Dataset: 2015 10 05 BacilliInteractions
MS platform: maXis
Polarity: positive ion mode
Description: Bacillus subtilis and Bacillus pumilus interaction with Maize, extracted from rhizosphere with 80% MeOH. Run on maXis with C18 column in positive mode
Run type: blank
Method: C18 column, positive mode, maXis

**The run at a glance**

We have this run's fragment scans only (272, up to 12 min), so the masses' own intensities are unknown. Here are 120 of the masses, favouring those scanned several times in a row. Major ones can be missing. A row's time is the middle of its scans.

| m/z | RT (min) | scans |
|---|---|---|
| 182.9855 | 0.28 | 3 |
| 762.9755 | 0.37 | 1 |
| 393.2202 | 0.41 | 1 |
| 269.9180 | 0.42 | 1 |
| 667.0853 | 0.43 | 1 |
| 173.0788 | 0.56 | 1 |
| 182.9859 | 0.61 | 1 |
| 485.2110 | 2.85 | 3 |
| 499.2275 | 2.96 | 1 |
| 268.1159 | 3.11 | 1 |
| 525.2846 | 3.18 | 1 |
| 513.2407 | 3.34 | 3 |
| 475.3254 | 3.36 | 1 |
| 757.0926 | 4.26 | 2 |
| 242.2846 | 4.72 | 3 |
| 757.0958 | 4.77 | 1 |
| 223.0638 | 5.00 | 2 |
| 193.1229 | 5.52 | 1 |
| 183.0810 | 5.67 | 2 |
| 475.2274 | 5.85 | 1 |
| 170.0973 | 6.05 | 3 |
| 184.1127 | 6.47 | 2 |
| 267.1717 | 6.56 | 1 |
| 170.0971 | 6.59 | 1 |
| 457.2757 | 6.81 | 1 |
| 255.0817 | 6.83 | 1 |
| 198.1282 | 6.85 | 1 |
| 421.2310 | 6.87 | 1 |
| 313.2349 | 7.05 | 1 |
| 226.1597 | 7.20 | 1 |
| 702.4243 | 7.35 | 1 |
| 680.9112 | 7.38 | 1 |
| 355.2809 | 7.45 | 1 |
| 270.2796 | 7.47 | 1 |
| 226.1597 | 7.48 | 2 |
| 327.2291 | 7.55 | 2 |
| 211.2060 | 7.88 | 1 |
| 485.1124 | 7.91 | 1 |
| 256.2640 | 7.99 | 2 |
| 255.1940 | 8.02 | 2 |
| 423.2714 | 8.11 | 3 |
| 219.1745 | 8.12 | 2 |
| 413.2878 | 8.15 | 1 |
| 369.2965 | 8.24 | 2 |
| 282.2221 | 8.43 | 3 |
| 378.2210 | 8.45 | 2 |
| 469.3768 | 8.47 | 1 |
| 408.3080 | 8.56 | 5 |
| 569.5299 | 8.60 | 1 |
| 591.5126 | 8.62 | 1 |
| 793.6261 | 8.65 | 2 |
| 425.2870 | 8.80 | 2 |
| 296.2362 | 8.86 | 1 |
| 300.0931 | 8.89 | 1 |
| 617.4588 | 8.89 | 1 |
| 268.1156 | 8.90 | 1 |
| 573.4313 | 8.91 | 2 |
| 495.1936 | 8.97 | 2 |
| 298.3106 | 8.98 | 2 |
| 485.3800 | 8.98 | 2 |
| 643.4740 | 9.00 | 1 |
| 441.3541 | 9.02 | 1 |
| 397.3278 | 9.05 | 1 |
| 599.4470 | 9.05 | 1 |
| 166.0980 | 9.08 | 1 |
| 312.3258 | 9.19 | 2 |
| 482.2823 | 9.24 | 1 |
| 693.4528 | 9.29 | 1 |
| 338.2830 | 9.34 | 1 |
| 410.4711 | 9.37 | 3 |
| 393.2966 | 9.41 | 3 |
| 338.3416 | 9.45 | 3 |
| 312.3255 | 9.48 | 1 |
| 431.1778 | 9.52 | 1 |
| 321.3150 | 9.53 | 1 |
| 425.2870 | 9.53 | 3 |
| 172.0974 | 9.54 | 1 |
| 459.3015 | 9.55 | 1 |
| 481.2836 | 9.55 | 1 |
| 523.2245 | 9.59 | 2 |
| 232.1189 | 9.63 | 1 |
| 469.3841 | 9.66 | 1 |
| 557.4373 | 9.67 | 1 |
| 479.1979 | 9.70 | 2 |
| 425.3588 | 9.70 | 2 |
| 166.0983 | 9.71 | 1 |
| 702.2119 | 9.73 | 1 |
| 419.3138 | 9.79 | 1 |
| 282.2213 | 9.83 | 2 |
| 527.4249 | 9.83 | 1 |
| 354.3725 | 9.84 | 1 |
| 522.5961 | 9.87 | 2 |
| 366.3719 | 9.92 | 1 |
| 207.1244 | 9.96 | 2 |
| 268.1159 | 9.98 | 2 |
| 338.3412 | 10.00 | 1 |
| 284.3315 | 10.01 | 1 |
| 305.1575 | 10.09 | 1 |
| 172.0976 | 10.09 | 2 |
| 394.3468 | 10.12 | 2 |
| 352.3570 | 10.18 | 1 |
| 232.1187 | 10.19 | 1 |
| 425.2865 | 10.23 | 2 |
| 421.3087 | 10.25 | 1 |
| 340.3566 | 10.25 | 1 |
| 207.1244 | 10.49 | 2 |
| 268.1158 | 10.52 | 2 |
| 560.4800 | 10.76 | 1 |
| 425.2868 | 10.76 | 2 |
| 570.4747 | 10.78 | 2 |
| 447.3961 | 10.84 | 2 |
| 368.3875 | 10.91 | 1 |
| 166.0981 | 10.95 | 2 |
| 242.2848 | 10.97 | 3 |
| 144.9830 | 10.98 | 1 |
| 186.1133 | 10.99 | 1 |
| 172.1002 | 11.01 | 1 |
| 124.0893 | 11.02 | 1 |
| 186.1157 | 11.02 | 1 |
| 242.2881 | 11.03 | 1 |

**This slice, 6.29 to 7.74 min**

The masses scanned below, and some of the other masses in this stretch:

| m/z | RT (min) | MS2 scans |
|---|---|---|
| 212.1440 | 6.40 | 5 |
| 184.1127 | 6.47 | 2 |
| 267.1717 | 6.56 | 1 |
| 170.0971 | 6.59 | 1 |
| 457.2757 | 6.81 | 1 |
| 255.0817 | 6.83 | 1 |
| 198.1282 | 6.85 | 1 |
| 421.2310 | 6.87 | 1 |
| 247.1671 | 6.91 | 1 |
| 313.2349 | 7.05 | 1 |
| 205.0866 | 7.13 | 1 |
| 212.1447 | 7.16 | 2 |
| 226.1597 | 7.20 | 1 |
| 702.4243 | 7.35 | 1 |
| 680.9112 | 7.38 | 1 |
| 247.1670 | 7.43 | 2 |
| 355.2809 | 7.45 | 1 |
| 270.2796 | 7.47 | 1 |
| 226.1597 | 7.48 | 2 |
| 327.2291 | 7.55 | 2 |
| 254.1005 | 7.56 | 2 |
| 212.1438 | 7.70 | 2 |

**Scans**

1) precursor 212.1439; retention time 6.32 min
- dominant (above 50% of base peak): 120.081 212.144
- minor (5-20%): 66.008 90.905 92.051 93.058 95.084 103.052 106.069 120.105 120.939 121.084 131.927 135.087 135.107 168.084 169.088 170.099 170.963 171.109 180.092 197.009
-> Likely formula C15H17N ([M+H]+, ion C15H18N+). Estimated probability 0.94.
Peak formulas, by exact mass:
212.144 precursor
120.081 C8H10N+ loss of C7H8
Structure candidates for C15H17N [M+H]+, most likely first:
N-phenyl-4-propan-2-ylaniline, CC(C)c1ccc(Nc2ccccc2)cc1, p=20%
none of these, p=80%

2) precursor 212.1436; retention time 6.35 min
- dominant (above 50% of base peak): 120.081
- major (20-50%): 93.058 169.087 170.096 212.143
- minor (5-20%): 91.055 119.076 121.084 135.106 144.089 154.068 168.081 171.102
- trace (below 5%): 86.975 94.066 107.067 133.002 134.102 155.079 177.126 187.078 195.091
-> Likely formula C15H17N ([M+H]+, ion C15H18N+). A better scan would help confirm this. Estimated probability 0.88.
Peak formulas, by exact mass:
212.143 precursor
170.096 C12H12N+ loss of C3H6
168.081 C12H10N+ loss of C3H8
120.081 C8H10N+ loss of C7H8
91.055 C7H7+ loss of C8H11N
Structure candidates for C15H17N [M+H]+, most likely first:
N-phenyl-4-propan-2-ylaniline, CC(C)c1ccc(Nc2ccccc2)cc1, p=16%
none of these, p=84%

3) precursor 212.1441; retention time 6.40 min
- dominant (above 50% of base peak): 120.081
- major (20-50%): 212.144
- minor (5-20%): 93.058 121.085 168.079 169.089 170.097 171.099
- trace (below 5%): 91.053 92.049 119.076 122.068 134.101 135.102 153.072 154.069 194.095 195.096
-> Likely formula C15H17N ([M+H]+, ion C15H18N+). A better scan would help confirm this. Estimated probability 0.85.
Peak formulas, by exact mass:
212.144 precursor
170.097 C12H12N+ loss of C3H6
120.081 C8H10N+ loss of C7H8
Structure candidates for C15H17N [M+H]+, most likely first:
N-phenyl-4-propan-2-ylaniline, CC(C)c1ccc(Nc2ccccc2)cc1, p=16%
none of these, p=84%

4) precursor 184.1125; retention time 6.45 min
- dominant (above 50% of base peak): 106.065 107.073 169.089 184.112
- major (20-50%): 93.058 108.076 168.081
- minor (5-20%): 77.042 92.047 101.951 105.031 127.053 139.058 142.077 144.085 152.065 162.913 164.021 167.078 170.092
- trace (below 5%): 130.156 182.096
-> Likely formula C13H13N ([M+H]+, ion C13H14N+). A better scan would help confirm this. Estimated probability 0.81.
Peak formulas, by exact mass:
184.112 precursor
168.081 C12H10N+ loss of CH4
127.053 C10H7+ loss of C3H7N
106.065 C7H8N+ loss of C6H6
Structure candidates for C13H13N [M+H]+, most likely first:
3-Methyl-N-phenylaniline, Cc1cccc(Nc2ccccc2)c1, p=26%
N-Methyldiphenylamine, CN(c1ccccc1)c1ccccc1, p=4%
4-methyl-N-phenylaniline, Cc1ccc(Nc2ccccc2)cc1, p=3%
none of these, p=67%

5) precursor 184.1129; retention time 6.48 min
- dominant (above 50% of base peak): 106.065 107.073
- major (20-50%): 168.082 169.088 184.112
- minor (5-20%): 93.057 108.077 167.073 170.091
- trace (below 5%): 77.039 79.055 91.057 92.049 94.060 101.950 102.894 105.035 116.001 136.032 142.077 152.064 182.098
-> Tentatively 4-methyl-N-phenylaniline, Cc1ccc(Nc2ccccc2)cc1 or a related isomer (C13H13N, [M+H]+). Estimated probability 0.52.
Peak formulas, by exact mass:
184.112 precursor
168.082 C12H10N+ loss of CH4
106.065 C7H8N+ loss of C6H6

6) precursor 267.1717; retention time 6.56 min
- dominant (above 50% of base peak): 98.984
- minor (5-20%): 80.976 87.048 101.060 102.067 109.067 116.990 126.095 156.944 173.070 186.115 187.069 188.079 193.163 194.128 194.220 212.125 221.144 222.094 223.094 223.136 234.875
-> Likely formula C12H27O4P ([M+H]+, ion C12H28O4P+). Estimated probability 0.83.
Peak formulas, by exact mass:
98.984 H4O4P+ loss of C12H24

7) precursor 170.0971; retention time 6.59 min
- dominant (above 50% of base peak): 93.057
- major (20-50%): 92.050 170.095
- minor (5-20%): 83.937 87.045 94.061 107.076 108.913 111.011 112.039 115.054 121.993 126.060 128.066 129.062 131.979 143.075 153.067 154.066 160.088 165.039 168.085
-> Ion formula probably C12H12N+. Estimated probability 0.87.
Peak formulas, by exact mass:
170.095 precursor
154.066 C11H8N+ loss of CH4
115.054 C9H7+ loss of C3H5N
92.050 C6H6N+ loss of C6H6

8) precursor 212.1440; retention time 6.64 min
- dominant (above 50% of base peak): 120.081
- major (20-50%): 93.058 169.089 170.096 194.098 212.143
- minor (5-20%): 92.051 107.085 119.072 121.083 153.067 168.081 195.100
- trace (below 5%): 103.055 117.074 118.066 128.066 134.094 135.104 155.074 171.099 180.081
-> Likely formula C15H17N ([M+H]+, ion C15H18N+). Estimated probability 0.91.
Peak formulas, by exact mass:
212.143 precursor
170.096 C12H12N+ loss of C3H6
168.081 C12H10N+ loss of C3H8
120.081 C8H10N+ loss of C7H8
107.085 C8H11+ loss of C7H7N
103.055 C8H7+ loss of C7H11N
92.051 C6H6N+ loss of C9H12

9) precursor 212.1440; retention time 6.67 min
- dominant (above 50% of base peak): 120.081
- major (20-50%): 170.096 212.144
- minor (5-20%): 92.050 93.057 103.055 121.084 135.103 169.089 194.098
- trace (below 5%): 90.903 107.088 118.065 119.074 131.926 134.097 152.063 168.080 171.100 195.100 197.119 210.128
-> Tentatively N-phenyl-4-propan-2-ylaniline, CC(C)c1ccc(Nc2ccccc2)cc1 or a related isomer (C15H17N, [M+H]+). Estimated probability 0.52. Likely class: Benzene and substituted derivatives.
Peak formulas, by exact mass:
212.144 precursor
170.096 C12H12N+ loss of C3H6
168.080 C12H10N+ loss of C3H8
120.081 C8H10N+ loss of C7H8
103.055 C8H7+ loss of C7H11N
92.050 C6H6N+ loss of C9H12
Structure candidates for C15H17N [M+H]+, most likely first:
N-phenyl-4-propan-2-ylaniline, CC(C)c1ccc(Nc2ccccc2)cc1, p=38%
none of these, p=62%

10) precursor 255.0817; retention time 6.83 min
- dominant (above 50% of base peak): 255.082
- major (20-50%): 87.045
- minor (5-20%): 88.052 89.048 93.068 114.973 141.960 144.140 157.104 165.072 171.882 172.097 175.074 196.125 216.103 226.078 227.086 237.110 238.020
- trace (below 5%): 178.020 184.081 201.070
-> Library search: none. No formula scored well. Precursor loses CO to 227.086. Low-mass fragments fit 87.045 C4H7O2+.

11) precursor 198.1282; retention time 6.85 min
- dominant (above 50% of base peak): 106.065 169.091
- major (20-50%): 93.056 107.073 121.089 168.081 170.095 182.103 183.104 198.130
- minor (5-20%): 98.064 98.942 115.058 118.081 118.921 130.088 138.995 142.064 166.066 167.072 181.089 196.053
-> Likely formula C14H15N ([M+H]+, ion C14H16N+).

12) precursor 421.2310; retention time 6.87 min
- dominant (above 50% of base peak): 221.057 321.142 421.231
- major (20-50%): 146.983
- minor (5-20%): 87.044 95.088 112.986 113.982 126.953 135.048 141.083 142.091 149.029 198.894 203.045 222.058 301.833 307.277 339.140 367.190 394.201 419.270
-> [M+Na]+ of C18H39O7P; best candidate, uncertain: Tri(butoxyethyl)phosphate, CCCCOCCOP(=O)(OCCOCCCC)OCCOCCCC.

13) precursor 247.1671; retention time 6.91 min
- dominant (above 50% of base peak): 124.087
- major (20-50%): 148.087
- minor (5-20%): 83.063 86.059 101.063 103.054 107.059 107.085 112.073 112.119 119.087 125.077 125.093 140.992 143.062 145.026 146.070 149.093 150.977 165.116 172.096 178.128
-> Ion formula probably C12H19N6+. This spectrum alone may not be enough to confirm it. Estimated probability 0.78.
Peak formulas, by exact mass:
148.087 C8H10N3+ loss of C4H9N3
146.070 C8H8N3+ loss of C4H11N3
124.087 C6H10N3+ loss of C6H9N3
107.085 C8H11+ loss of C4H8N6
107.059 C6H7N2+ loss of C6H12N4
103.054 C8H7+ loss of C4H12N6

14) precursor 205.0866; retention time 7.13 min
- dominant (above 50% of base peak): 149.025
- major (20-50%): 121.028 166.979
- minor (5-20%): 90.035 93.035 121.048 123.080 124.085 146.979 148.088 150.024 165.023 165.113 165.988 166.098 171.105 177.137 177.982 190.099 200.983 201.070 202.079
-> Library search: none. Ranked ion formulas (unconfirmed): C12H13O3+, score 0.78. Under C12H13O3+: fragments: 149.025 C8H5O3+, 123.080 C8H11O+, 121.028 C7H5O2+, 93.035 C6H5O+. Precursor loses C4H8 to 149.025.

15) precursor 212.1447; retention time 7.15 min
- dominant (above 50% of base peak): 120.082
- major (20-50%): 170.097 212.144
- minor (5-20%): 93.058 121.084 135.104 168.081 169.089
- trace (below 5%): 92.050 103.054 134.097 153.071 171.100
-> Likely formula C15H17N ([M+H]+, ion C15H18N+). Estimated probability 0.98.
Peak formulas, by exact mass:
212.144 precursor
170.097 C12H12N+ loss of C3H6
168.081 C12H10N+ loss of C3H8
120.082 C8H10N+ loss of C7H8
Structure candidates for C15H17N [M+H]+, most likely first:
N-phenyl-4-propan-2-ylaniline, CC(C)c1ccc(Nc2ccccc2)cc1, p=60%
none of these, p=40%

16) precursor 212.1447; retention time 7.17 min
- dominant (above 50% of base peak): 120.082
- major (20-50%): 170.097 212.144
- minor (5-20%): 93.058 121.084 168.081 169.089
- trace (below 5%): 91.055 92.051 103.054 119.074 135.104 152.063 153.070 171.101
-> Likely formula C15H17N ([M+H]+, ion C15H18N+). Estimated probability 0.99. Likely class: Benzene and substituted derivatives.
Peak formulas, by exact mass:
212.144 precursor
170.097 C12H12N+ loss of C3H6
168.081 C12H10N+ loss of C3H8
120.082 C8H10N+ loss of C7H8
Structure candidates for C15H17N [M+H]+, most likely first:
N-phenyl-4-propan-2-ylaniline, CC(C)c1ccc(Nc2ccccc2)cc1, p=60%
none of these, p=40%

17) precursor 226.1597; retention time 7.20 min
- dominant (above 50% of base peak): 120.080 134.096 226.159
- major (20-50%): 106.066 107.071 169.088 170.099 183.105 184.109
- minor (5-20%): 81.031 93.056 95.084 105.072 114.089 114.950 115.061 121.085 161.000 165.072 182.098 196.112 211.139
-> Ion formula probably C16H20N+. Estimated probability 0.89.
Peak formulas, by exact mass:
226.159 precursor
196.112 C14H14N+ loss of C2H6
182.098 C13H12N+ loss of C3H8
134.096 C9H12N+ loss of C7H8
120.080 C8H10N+ loss of C8H10
106.066 C7H8N+ loss of C9H12

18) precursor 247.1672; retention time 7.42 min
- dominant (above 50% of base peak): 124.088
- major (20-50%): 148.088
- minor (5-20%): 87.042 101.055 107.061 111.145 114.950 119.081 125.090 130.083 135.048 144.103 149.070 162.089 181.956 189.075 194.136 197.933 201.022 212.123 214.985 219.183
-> Ion formula probably C12H19N6+. This spectrum alone may not be enough to confirm it. Estimated probability 0.77.
Peak formulas, by exact mass:
148.088 C8H10N3+ loss of C4H9N3
124.088 C6H10N3+ loss of C6H9N3
107.061 C6H7N2+ loss of C6H12N4

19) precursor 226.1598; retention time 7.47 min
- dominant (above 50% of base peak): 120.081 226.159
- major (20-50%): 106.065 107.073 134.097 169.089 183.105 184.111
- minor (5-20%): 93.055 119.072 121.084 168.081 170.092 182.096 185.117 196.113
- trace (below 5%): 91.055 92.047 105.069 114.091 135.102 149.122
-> Composition C16H20N+; not identified further. Estimated probability 1.00.
Peak formulas, by exact mass:
226.159 precursor
196.113 C14H14N+ loss of C2H6
184.111 C13H14N+ loss of C3H6
182.096 C13H12N+ loss of C3H8
168.081 C12H10N+ loss of C4H10
134.097 C9H12N+ loss of C7H8
120.081 C8H10N+ loss of C8H10
106.065 C7H8N+ loss of C9H12
105.069 C8H9+ loss of C8H11N
91.055 C7H7+ loss of C9H13N

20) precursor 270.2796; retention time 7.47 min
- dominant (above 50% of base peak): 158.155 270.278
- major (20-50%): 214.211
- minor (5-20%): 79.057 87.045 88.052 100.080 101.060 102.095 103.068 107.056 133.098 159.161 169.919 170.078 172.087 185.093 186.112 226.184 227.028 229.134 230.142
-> Ion formula probably C17H36NO+.

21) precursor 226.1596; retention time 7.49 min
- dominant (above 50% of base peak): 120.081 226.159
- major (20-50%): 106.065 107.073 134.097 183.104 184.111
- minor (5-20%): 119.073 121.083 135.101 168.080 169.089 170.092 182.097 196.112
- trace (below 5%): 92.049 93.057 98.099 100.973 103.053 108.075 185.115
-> Composition C16H20N+; not identified further. Estimated probability 1.00.
Peak formulas, by exact mass:
226.159 precursor
196.112 C14H14N+ loss of C2H6
184.111 C13H14N+ loss of C3H6
182.097 C13H12N+ loss of C3H8
168.080 C12H10N+ loss of C4H10
134.097 C9H12N+ loss of C7H8
120.081 C8H10N+ loss of C8H10
106.065 C7H8N+ loss of C9H12

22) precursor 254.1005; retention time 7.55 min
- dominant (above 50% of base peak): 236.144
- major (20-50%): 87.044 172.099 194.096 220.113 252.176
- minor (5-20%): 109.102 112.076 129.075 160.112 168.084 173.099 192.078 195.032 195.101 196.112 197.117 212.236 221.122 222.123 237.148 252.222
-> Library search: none. No formula scored well. Precursor loses H2S to 220.113. Low-mass fragments fit 87.044 C4H7O2+.

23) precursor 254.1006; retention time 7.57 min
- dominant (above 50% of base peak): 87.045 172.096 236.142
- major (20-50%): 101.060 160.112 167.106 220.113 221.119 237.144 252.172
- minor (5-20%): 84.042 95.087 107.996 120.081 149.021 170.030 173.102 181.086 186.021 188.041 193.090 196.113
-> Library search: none. No formula scored well. Precursor loses H2S to 220.113. Low-mass fragments fit 120.081 C8H10N+, 95.087 C7H11+, 87.045 C4H7O2+. Commonly read as 120.081 (phenylalanine immonium), though other structures fit.

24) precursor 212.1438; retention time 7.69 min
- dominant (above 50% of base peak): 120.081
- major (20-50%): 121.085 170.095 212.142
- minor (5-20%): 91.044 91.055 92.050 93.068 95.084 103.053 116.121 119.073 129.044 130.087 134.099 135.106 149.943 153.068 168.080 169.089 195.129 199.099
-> Likely formula C15H17N ([M+H]+, ion C15H18N+). Estimated probability 0.83.
Peak formulas, by exact mass:
212.142 precursor
168.080 C12H10N+ loss of C3H8
120.081 C8H10N+ loss of C7H8
103.053 C8H7+ loss of C7H11N
92.050 C6H6N+ loss of C9H12
91.055 C7H7+ loss of C8H11N
Structure candidates for C15H17N [M+H]+, most likely first:
N-phenyl-4-propan-2-ylaniline, CC(C)c1ccc(Nc2ccccc2)cc1, p=14%
none of these, p=86%

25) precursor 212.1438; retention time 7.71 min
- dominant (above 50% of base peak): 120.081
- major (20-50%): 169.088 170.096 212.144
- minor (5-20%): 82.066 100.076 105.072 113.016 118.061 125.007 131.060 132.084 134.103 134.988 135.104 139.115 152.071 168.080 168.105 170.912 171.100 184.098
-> Likely formula C15H17N ([M+H]+, ion C15H18N+). Estimated probability 0.84.
Peak formulas, by exact mass:
212.144 precursor
170.096 C12H12N+ loss of C3H6
120.081 C8H10N+ loss of C7H8
82.066 C5H8N+ loss of C10H10

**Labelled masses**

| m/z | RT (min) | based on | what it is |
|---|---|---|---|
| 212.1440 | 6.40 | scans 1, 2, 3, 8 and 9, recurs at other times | tentatively N-phenyl-4-propan-2-ylaniline or an isomer, C15H17N [M+H]+, usually a lab contaminant (perhaps background, or a peak's tail) |
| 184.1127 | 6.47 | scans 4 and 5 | tentatively 4-methyl-N-phenylaniline or an isomer, C13H13N [M+H]+, usually a lab contaminant |
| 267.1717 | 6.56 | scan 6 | probably C12H27O4P [M+H]+ |
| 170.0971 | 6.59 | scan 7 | tentatively C12H12N+ |
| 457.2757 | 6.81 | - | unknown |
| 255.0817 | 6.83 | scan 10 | unknown |
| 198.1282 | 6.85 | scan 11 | probably C14H15N [M+H]+ |
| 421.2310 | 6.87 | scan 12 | tentatively Tri(butoxyethyl)phosphate, C18H39O7P [M+Na]+, usually a lab contaminant |
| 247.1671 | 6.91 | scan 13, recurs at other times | tentatively C12H19N6+ (perhaps background, or a peak's tail) |
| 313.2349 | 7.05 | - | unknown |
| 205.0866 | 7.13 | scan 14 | unknown |
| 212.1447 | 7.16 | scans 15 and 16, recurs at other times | probably C15H17N [M+H]+ (perhaps background, or a peak's tail) |
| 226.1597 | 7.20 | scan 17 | tentatively C16H20N+ |
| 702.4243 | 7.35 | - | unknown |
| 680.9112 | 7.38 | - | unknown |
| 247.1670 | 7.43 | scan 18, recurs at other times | tentatively C12H19N6+ (perhaps background, or a peak's tail) |
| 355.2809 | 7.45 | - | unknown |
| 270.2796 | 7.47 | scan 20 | tentatively C17H36NO+ |
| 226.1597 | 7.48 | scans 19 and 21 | C16H20N+ |
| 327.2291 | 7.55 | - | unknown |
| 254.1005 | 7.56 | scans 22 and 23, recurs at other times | unknown (perhaps background, or a peak's tail) |
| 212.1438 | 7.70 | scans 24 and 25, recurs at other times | probably C15H17N [M+H]+ (perhaps background, or a peak's tail) |